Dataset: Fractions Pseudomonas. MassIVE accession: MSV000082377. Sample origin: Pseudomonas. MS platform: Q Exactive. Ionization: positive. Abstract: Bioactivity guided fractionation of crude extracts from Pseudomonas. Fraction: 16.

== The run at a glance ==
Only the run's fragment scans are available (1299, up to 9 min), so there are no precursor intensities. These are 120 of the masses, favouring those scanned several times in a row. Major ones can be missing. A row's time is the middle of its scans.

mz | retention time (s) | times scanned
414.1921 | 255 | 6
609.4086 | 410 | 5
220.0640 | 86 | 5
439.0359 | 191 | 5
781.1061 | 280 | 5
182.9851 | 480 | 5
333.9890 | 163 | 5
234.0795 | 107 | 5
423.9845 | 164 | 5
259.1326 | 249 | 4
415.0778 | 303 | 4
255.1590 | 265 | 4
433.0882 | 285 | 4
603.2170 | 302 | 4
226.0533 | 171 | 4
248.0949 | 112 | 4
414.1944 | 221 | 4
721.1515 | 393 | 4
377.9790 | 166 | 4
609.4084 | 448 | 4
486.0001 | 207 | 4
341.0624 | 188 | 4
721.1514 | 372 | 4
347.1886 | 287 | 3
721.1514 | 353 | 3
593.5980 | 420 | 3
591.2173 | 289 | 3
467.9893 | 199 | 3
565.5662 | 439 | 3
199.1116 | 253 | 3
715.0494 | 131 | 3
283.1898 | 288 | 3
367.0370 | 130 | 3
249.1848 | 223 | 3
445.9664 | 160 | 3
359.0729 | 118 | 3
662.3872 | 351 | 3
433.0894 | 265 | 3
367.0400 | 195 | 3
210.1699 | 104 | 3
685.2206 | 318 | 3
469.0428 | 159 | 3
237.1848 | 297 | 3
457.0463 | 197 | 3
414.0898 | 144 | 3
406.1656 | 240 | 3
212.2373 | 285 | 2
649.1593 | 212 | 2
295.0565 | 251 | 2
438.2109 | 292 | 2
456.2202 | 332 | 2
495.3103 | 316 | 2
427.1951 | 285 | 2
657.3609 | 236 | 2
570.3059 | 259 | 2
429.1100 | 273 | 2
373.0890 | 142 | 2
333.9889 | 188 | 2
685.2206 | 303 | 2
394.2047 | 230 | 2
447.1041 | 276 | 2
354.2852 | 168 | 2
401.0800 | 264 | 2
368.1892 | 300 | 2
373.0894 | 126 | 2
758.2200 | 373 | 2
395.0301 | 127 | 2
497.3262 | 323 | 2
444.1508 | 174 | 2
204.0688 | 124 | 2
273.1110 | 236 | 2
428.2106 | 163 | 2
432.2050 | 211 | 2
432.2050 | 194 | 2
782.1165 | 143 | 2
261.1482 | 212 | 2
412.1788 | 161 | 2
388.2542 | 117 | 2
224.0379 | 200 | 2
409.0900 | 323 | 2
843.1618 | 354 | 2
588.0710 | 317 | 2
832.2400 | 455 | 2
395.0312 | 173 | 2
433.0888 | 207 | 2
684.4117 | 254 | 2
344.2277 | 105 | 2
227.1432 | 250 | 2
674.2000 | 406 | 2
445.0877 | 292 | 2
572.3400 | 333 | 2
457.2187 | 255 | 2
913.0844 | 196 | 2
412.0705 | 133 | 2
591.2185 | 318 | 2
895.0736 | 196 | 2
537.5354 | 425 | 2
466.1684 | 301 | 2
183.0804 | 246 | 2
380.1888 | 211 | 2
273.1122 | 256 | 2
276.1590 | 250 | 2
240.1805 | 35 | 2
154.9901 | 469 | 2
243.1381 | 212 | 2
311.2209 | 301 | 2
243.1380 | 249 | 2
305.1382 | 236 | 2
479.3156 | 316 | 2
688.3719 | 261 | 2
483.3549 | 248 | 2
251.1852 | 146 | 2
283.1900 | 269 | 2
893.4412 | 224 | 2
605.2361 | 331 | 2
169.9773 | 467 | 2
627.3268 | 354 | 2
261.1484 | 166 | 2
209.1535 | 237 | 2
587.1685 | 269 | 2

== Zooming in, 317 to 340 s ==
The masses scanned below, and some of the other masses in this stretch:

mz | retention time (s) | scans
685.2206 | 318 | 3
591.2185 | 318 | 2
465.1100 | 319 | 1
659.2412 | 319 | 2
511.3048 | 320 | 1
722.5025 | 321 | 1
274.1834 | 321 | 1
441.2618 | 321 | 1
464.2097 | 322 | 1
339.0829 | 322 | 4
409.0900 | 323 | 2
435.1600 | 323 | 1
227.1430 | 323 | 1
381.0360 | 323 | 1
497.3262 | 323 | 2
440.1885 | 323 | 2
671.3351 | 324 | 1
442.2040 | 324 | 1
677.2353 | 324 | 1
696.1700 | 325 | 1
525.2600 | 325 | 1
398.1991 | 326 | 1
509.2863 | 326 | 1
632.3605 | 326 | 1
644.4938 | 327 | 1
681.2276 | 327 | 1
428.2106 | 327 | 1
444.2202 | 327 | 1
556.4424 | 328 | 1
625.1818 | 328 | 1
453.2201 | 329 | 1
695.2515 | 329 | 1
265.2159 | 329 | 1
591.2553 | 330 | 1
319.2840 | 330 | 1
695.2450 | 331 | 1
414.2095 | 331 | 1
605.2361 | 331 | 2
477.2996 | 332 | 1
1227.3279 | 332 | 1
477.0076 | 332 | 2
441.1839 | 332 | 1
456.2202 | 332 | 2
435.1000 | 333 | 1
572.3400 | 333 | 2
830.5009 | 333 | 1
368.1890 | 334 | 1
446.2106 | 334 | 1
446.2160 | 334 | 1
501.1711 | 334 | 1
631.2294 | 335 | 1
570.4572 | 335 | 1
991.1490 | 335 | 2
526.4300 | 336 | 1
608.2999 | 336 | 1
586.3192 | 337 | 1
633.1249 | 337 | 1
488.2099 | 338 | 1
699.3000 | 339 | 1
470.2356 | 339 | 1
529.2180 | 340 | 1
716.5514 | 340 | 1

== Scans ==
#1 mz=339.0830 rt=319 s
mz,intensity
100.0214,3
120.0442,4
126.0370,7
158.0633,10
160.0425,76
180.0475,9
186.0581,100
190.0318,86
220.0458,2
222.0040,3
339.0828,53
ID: C15H18N2O3S2, [M+H]+: Pyochelin Methyl Ester or an isomer (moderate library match). COC(=O)C1CSC(C2CSC(c3ccccc3O)=N2)N1C. (Organic acids and derivatives > Carboxylic acids and derivatives).
Peak formulas, by exact mass: 339.0828: C15H19N2O3S2+ precursor; 222.0040: C10H8NOS2+; 190.0318: C10H8NOS+; 186.0581: C8H12NO2S+; 180.0475: C9H10NOS+; 160.0425: C6H10NO2S+; 158.0633: C7H12NOS+; 126.0370: C6H8NS+; 120.0442: C7H6NO+; 100.0214: C4H6NS+

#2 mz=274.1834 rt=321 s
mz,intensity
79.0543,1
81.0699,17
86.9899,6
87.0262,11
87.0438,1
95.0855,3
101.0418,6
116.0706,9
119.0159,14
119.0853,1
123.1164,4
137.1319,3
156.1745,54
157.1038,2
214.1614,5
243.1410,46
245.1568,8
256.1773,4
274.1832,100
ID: Ion C14H28NO2S+, likely [M+H]+ of C14H27NO2S; structure open. Class: Carboxylic acids and derivatives.
Peak formulas, by exact mass: 274.1832: C14H28NO2S+ precursor; 245.1568: C13H25O2S+ (loss of CH3N); 243.1410: C13H23O2S+ (loss of CH5N); 214.1614: C12H24NS+ (loss of C2H4O2); 156.1745: C10H22N+; 137.1319: C10H17+; 123.1164: C9H15+; 119.0159: C4H7O2S+; 116.0706: C5H10NO2+; 101.0418: C5H9S+; 95.0855: C7H11+; 87.0262: C4H7S+; 86.9899: C3H3OS+; 81.0699: C6H9+
Candidates for C14H27NO2S [M+H]+, with the chance of each: 0.19 CCCCCCCCC1SCC(C(=O)OC)N1C (in silico); 0.18 methyl 2-nonyl-1,3-thiazolidine-4-carboxylate, CCCCCCCCCC1NC(C(=O)OC)CS1; 0.63 not listed

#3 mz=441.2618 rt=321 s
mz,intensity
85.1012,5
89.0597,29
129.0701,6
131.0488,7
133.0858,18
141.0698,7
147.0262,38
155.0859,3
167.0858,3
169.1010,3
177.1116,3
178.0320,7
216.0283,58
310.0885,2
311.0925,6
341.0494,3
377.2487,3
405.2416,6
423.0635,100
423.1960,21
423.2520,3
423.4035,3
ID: Fragments with one fitting formula: 141.0698 C11H9+, 133.0858 C6H13O3+, 129.0701 C10H9+, 89.0597 C4H9O2+, 85.1012 C6H13+. No confident formula. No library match.

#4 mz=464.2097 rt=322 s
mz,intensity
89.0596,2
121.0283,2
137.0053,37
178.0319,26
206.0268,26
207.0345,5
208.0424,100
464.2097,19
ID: Tentative formulas, best first: C24H34NO6S+, score 0.88. Top candidate: [M+H]+ of C24H33NO6S. Under C24H34NO6S+: fragment formulas: 208.0424 C10H10NO2S+, 206.0268 C10H8NO2S+, 178.0319 C9H8NOS+, 137.0053 C7H5OS+. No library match.

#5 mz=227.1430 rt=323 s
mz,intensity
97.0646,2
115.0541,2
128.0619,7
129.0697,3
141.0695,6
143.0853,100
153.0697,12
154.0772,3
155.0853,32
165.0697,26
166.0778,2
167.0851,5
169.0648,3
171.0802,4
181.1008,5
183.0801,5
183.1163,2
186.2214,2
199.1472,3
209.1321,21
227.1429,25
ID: Ion formula C16H19O+; adduct and structure open.
Peak formulas, by exact mass: 227.1429: C16H19O+ precursor; 209.1321: C16H17+ (loss of H2O); 183.0801: C13H11O+ (loss of C3H8); 181.1008: C14H13+ (loss of C2H6O); 171.0802: C12H11O+ (loss of C4H8); 167.0851: C13H11+ (loss of C3H8O); 165.0697: C13H9+; 155.0853: C12H11+ (loss of C4H8O); 153.0697: C12H9+ (loss of C4H10O); 143.0853: C11H11+ (loss of C5H8O); 141.0695: C11H9+ (loss of C5H10O)

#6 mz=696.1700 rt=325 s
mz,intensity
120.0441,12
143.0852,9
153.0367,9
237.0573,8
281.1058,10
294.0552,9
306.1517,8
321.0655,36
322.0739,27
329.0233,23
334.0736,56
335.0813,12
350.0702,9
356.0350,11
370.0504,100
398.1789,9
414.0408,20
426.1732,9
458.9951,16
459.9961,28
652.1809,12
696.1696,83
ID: Losses from the precursor: CO2 to 652.1809. Fragments with one fitting formula: 143.0852 C11H11+. No confident formula. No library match.

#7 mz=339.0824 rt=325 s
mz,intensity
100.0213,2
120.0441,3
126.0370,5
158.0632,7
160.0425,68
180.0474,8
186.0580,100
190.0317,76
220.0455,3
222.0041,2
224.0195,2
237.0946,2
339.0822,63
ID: Level 3: C15H18N2O3S2 | [M+H]+ | Pyochelin Methyl Ester or isomer | C1(c2ccccc2O)=NC(C2SCC(C(=O)OC)N2C)CS1. Class: Organic acids and derivatives > Carboxylic acids and derivatives.
Peak formulas, by exact mass: 339.0822: C15H19N2O3S2+ precursor; 222.0041: C10H8NOS2+; 190.0317: C10H8NOS+; 186.0580: C8H12NO2S+; 180.0474: C9H10NOS+; 160.0425: C6H10NO2S+; 158.0632: C7H12NOS+; 126.0370: C6H8NS+; 120.0441: C7H6NO+; 100.0213: C4H6NS+

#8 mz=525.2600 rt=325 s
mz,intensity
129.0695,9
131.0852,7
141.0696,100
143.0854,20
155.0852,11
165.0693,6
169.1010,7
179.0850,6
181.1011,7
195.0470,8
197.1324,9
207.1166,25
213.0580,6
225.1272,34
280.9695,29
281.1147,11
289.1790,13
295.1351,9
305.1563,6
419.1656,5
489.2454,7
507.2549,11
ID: Ion formula probably C29H37N2O7+.
Peak formulas, by exact mass: 289.1790: C18H25O3+; 225.1272: C16H17O+; 207.1166: C16H15+; 197.1324: C15H17+; 181.1011: C14H13+; 179.0850: C14H11+; 169.1010: C13H13+; 165.0693: C13H9+; 155.0852: C12H11+; 143.0854: C11H11+; 141.0696: C11H9+; 131.0852: C10H11+; 129.0695: C10H9+

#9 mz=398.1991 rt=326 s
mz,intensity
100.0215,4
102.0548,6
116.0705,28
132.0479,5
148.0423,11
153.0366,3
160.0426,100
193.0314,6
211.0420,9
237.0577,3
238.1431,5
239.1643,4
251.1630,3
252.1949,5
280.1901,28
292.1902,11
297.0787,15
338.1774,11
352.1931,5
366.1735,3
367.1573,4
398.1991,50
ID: Ion formula probably C20H32NO5S+.
Peak formulas, by exact mass: 398.1991: C20H32NO5S+ precursor; 367.1573: C19H27O5S+ (loss of CH5N); 352.1931: C19H30NO3S+ (loss of CH2O2); 338.1774: C18H28NO3S+ (loss of C2H4O2); 297.0787: C14H17O5S+; 292.1902: C17H26NO3+; 280.1901: C16H26NO3+; 252.1949: C15H26NO2+; 238.1431: C13H20NO3+; 211.0420: C10H11O3S+; 193.0314: C10H9O2S+; 160.0426: C6H10NO2S+; 148.0423: C5H10NO2S+; 132.0479: C5H10NOS+; 116.0705: C5H10NO2+; 102.0548: C4H8NO2+; 100.0215: C4H6NS+
Candidates for C20H28O5S [M+NH4]+, with the chance of each: 0.07 Ecabet, CC(C)c1cc2c(cc1S(=O)(=O)O)C1(C)CCCC(C)(C(=O)O)C1CC2; 0.05 COC(=O)C1CCCC2(C)c3cc(S(=O)(=O)O)c(C(C)C)cc3CCC12; 0.88 not listed

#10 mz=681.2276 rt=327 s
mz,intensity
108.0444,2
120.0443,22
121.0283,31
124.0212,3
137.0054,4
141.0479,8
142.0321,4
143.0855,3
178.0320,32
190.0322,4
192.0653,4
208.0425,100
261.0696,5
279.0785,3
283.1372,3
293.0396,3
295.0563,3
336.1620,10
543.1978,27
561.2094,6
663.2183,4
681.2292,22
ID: Tentative formulas, best first: C26H41N4O15S+, score 0.58. Top candidate: [M+H]+ of C26H40N4O15S. Under C26H41N4O15S+: fragment formulas: 663.2183 C26H39N4O14S+, 561.2094 C24H37N2O11S+, 336.1620 C18H26NO3S+, 208.0425 C10H10NO2S+, 190.0322 C10H8NOS+, 178.0320 C9H8NOS+, 141.0479 C6H9N2S+, 137.0054 C7H5OS+, 121.0283 C7H5O2+, 120.0443 C7H6NO+. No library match.

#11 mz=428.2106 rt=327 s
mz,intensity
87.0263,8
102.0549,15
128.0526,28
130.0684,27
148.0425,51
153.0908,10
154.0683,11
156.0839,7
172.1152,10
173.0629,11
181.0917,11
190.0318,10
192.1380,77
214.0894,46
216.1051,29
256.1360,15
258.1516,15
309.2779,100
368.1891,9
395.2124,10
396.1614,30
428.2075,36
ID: Fragments with one fitting formula: 102.0549 C4H8NO2+. No confident formula. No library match.

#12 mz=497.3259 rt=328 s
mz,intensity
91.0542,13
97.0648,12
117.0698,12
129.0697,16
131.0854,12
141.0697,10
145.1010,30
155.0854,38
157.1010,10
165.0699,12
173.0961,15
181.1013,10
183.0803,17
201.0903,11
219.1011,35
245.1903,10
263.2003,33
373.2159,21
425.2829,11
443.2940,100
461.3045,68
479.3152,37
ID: Ion formula C31H45O5+; adduct and structure open.
Peak formulas, by exact mass: 479.3152: C31H43O4+ (loss of H2O); 461.3045: C31H41O3+ (loss of 2 H2O); 443.2940: C31H39O2+ (loss of 3 H2O); 425.2829: C31H37O+; 263.2003: C17H27O2+; 245.1903: C17H25O+; 219.1011: C13H15O3+; 201.0903: C13H13O2+; 183.0803: C13H11O+; 181.1013: C14H13+; 173.0961: C12H13O+; 165.0699: C13H9+; 157.1010: C12H13+; 155.0854: C12H11+; 145.1010: C11H13+; 141.0697: C11H9+; 131.0854: C10H11+; 129.0697: C10H9+; 117.0698: C9H9+; 97.0648: C6H9O+; 91.0542: C7H7+

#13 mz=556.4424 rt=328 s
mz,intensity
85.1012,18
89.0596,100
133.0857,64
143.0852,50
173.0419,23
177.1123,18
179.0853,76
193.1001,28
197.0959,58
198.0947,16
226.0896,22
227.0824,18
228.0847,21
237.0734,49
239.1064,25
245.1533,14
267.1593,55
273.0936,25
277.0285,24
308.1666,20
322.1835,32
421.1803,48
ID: Ion C28H62NO9+, likely [M+NH4]+ of C28H58O9; structure open. Class: Organooxygen compounds.
Peak formulas, by exact mass: 267.1593: C15H23O4+; 245.1533: C16H21O2+; 197.0959: C14H13O+; 193.1001: C15H13+; 179.0853: C14H11+; 177.1123: C8H17O4+; 143.0852: C11H11+; 133.0857: C6H13O3+; 89.0596: C4H9O2+; 85.1012: C6H13+
Candidates for C28H58O9 [M+NH4]+, with the chance of each: 0.49 Octaethylene glycol monododecyl ether, CCCCCCCCCCCCOCCOCCOCCOCCOCCOCCOCCOCCO; 0.04 CCCCCCOCCOCCOCCOCCOCCOCCOCCOCCOCCCCCC; 0.47 not listed

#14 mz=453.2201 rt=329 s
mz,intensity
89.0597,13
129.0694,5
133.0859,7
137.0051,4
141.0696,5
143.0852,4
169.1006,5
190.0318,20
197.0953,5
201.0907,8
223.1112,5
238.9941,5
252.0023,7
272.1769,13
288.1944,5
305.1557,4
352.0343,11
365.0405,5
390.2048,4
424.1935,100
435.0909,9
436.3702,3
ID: Fragments with one fitting formula: 169.1006 C13H13+, 133.0859 C6H13O3+, 89.0597 C4H9O2+. Tentative formulas, best first: C26H33N2O3S+, score 0.33. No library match.

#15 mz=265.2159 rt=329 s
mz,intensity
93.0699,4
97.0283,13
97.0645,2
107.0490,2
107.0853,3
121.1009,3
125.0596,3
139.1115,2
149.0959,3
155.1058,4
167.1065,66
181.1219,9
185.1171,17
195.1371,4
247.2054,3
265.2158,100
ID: Ion formula C17H29O2+; adduct and structure open.
Peak formulas, by exact mass: 265.2158: C17H29O2+ precursor; 247.2054: C17H27O+ (loss of H2O); 195.1371: C12H19O2+ (loss of C5H10); 181.1219: C11H17O2+ (loss of C6H12); 167.1065: C10H15O2+ (loss of C7H14); 155.1058: C9H15O2+; 149.0959: C10H13O+; 125.0596: C7H9O2+; 121.1009: C9H13+; 107.0853: C8H11+; 97.0283: C5H5O2+; 93.0699: C7H9+

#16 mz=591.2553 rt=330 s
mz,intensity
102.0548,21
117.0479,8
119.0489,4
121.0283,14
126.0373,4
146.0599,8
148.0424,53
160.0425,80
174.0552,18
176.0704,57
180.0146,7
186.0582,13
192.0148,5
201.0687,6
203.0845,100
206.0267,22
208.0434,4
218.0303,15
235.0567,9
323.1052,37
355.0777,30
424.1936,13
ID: Fragments with one fitting formula: 102.0548 C4H8NO2+. Tentative formulas, best first: C30H43N2O6S2+, score 0.30. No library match.

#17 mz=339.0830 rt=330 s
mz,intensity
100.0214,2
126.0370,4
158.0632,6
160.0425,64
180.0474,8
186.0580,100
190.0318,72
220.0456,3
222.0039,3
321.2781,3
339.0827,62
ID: Level 3: C15H18N2O3S2 | [M+H]+ | Pyochelin Methyl Ester or isomer | COC(=O)C1CSC(C2CSC(c3ccccc3O)=N2)N1C. Belongs to Organic acids and derivatives > Carboxylic acids and derivatives.
Peak formulas, by exact mass: 339.0827: C15H19N2O3S2+ precursor; 222.0039: C10H8NOS2+; 190.0318: C10H8NOS+; 186.0580: C8H12NO2S+; 180.0474: C9H10NOS+; 160.0425: C6H10NO2S+; 158.0632: C7H12NOS+; 126.0370: C6H8NS+; 100.0214: C4H6NS+

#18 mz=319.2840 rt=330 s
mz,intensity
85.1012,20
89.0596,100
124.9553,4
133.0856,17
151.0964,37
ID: [M+H]+ of C18H38O4; probably Triethylene Glycol Monododecyl Ether, CCCCCCCCCCCCOCCOCCOCCO or a near isomer. Class: Organooxygen compounds.
Peak formulas, by exact mass: 151.0964: C6H15O4+; 85.1012: C6H13+

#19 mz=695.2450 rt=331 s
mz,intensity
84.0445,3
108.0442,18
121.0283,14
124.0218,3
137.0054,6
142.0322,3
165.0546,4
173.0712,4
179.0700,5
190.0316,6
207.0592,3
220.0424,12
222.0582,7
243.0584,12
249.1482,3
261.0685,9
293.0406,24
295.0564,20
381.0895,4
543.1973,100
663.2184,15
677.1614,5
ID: Losses from the precursor: CH4O to 663.2184. Fragments with one fitting formula: 108.0442 C6H6NO+. Tentative formulas, best first: C27H43N4O15S+, score 0.15. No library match.

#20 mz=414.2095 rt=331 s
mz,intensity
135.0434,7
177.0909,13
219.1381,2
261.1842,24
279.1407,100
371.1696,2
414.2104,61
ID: Ion formula C24H32NO3S+; adduct and structure open.
Peak formulas, by exact mass: 414.2104: C24H32NO3S+ precursor; 279.1407: C16H23O2S+; 261.1842: C17H25O2+; 177.0909: C11H13O2+; 135.0434: C8H7O2+

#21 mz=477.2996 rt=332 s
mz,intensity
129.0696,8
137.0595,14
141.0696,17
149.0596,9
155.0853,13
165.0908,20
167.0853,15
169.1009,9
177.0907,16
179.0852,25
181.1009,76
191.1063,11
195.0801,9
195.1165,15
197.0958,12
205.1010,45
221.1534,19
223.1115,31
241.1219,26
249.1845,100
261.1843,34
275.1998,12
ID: C31H41O4+ fits the precursor's mass; [M+H]+ of C31H40O4. Structure not assigned.
Peak formulas, by exact mass: 275.1998: C18H27O2+; 261.1843: C17H25O2+; 249.1845: C16H25O2+; 241.1219: C16H17O2+; 223.1115: C16H15O+; 221.1534: C14H21O2+; 205.1010: C16H13+; 197.0958: C14H13O+; 195.1165: C15H15+; 195.0801: C14H11O+; 191.1063: C12H15O2+; 181.1009: C14H13+; 179.0852: C14H11+; 177.0907: C11H13O2+; 169.1009: C13H13+; 167.0853: C13H11+; 165.0908: C10H13O2+; 155.0853: C12H11+; 149.0596: C9H9O2+; 141.0696: C11H9+; 137.0595: C8H9O2+; 129.0696: C10H9+

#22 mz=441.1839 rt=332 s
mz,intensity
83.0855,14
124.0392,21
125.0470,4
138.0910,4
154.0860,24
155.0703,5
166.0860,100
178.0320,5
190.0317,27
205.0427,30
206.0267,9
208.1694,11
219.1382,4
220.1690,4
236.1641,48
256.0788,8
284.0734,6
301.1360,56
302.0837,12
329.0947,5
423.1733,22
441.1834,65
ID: Ion C24H29N2O4S+, likely [M+H]+ of C24H28N2O4S; structure open.
Peak formulas, by exact mass: 441.1834: C24H29N2O4S+ precursor; 423.1733: C24H27N2O3S+ (loss of H2O); 329.0947: C17H17N2O3S+; 302.0837: C16H16NO3S+; 301.1360: C17H21N2OS+; 284.0734: C16H14NO2S+; 256.0788: C15H14NOS+; 236.1641: C14H22NO2+; 219.1382: C14H19O2+; 208.1694: C13H22NO+; 206.0267: C10H8NO2S+; 205.0427: C10H9N2OS+; 190.0317: C10H8NOS+; 178.0320: C9H8NOS+; 166.0860: C9H12NO2+; 155.0703: C8H11O3+; 154.0860: C8H12NO2+; 138.0910: C8H12NO+; 124.0392: C6H6NO2+; 83.0855: C6H11+

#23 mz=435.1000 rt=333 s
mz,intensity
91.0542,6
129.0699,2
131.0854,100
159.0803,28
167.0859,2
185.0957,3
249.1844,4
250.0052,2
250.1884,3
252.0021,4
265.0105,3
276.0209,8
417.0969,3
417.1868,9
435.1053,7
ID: Ion formula probably C18H20ClN6O3S+.
Peak formulas, by exact mass: 159.0803: C11H11O+; 131.0854: C10H11+; 91.0542: C7H7+
Candidates for C18H19ClN6O3S [M+H]+, with the chance of each: 0.12 O=C(Cc1ccc(CCCNS(=O)(=O)c2ccccc2Cl)cc1)Nc1nn[nH]n1; 0.88 not listed

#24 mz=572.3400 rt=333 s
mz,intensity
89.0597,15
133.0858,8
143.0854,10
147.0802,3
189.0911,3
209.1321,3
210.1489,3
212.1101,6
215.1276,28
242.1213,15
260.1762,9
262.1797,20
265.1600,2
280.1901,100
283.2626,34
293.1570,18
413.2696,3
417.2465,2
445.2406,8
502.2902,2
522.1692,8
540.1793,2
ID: Tentative formulas, best first: C33H50NO5S+, score 0.79. Top candidate: [M+H]+ of C33H49NO5S. Under C33H50NO5S+: assigned ions: 445.2406 C26H37O4S+, 293.1570 C17H25O2S+, 283.2626 C18H35O2+, 280.1901 C16H26NO3+, 262.1797 C16H24NO2+, 242.1213 C12H20NO2S+, 215.1276 C11H19O4+, 212.1101 C11H18NOS+, 143.0854 C11H11+. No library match.

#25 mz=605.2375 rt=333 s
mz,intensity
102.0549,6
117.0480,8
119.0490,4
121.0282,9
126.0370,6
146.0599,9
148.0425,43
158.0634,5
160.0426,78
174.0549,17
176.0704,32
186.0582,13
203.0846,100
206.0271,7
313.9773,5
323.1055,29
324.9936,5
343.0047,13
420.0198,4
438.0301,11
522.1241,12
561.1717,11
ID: Tentative formulas, best first: C26H41N2O12S+, score 0.52. Under C26H41N2O12S+: fragments: 343.0047 C11H7N2O11+, 206.0271 C10H8NO2S+, 186.0582 C8H12NO2S+, 176.0704 C10H10NO2+, 174.0549 C10H8NO2+, 160.0426 C6H10NO2S+, 158.0634 C7H12NOS+, 148.0425 C5H10NO2S+, 146.0599 C9H8NO+, 126.0370 C6H8NS+, 121.0282 C7H5O2+, 119.0490 C8H7O+, 117.0480 C4H9N2S+, 102.0549 C4H8NO2+. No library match.

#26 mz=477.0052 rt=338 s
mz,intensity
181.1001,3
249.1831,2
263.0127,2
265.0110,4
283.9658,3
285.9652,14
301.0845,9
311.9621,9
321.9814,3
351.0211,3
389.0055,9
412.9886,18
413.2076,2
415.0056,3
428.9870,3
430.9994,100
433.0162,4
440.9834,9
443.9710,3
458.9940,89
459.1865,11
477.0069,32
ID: Losses from the precursor: H2O to 458.9940, CH2O2 to 430.9994, CH2O2 + H2O to 412.9886. No confident formula. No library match.

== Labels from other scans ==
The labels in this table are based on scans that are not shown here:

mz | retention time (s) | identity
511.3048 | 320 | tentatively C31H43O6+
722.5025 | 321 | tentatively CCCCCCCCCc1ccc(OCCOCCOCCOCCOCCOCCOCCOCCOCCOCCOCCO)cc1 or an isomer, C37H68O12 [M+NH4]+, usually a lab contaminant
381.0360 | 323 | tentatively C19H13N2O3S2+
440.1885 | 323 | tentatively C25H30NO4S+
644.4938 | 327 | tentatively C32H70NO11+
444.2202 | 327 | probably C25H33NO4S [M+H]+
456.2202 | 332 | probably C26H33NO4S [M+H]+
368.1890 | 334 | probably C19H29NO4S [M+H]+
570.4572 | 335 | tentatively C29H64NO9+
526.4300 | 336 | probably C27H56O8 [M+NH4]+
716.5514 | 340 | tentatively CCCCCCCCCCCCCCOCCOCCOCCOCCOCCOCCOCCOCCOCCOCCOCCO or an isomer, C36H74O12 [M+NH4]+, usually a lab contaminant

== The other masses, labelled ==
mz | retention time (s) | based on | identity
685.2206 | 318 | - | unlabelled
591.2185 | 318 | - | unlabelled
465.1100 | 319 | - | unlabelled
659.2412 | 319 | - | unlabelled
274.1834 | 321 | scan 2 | probably C14H27NO2S [M+H]+
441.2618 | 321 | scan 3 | unlabelled
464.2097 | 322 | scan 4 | unlabelled
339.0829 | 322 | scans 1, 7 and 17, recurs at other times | tentatively Pyochelin Methyl Ester or an isomer, C15H18N2O3S2 [M+H]+ (perhaps background, or a peak's tail)
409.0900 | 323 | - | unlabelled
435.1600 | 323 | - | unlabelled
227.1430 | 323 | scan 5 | C16H19O+
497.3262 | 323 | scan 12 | C31H45O5+
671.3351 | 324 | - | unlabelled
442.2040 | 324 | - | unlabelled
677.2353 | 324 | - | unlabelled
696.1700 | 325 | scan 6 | unlabelled
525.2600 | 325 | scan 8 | tentatively C29H37N2O7+
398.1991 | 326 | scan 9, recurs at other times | tentatively C20H32NO5S+ (perhaps background, or a peak's tail)
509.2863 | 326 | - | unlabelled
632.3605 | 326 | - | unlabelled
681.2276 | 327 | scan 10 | unlabelled
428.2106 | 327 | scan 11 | unlabelled
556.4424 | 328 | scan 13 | probably C28H58O9 [M+NH4]+
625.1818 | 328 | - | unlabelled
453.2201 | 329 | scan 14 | unlabelled
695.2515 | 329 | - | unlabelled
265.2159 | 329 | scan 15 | C17H29O2+
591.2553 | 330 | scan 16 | unlabelled
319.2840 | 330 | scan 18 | likely Triethylene Glycol Monododecyl Ether or an isomer, C18H38O4 [M+H]+, usually a lab contaminant
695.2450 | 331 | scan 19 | unlabelled
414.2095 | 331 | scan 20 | C24H32NO3S+
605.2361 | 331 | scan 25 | unlabelled
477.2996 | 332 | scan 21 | probably C31H40O4 [M+H]+
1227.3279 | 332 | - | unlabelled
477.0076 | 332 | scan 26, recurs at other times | unlabelled (perhaps background, or a peak's tail)
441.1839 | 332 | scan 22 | probably C24H28N2O4S [M+H]+
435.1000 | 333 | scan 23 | tentatively C18H20ClN6O3S+
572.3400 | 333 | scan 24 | unlabelled
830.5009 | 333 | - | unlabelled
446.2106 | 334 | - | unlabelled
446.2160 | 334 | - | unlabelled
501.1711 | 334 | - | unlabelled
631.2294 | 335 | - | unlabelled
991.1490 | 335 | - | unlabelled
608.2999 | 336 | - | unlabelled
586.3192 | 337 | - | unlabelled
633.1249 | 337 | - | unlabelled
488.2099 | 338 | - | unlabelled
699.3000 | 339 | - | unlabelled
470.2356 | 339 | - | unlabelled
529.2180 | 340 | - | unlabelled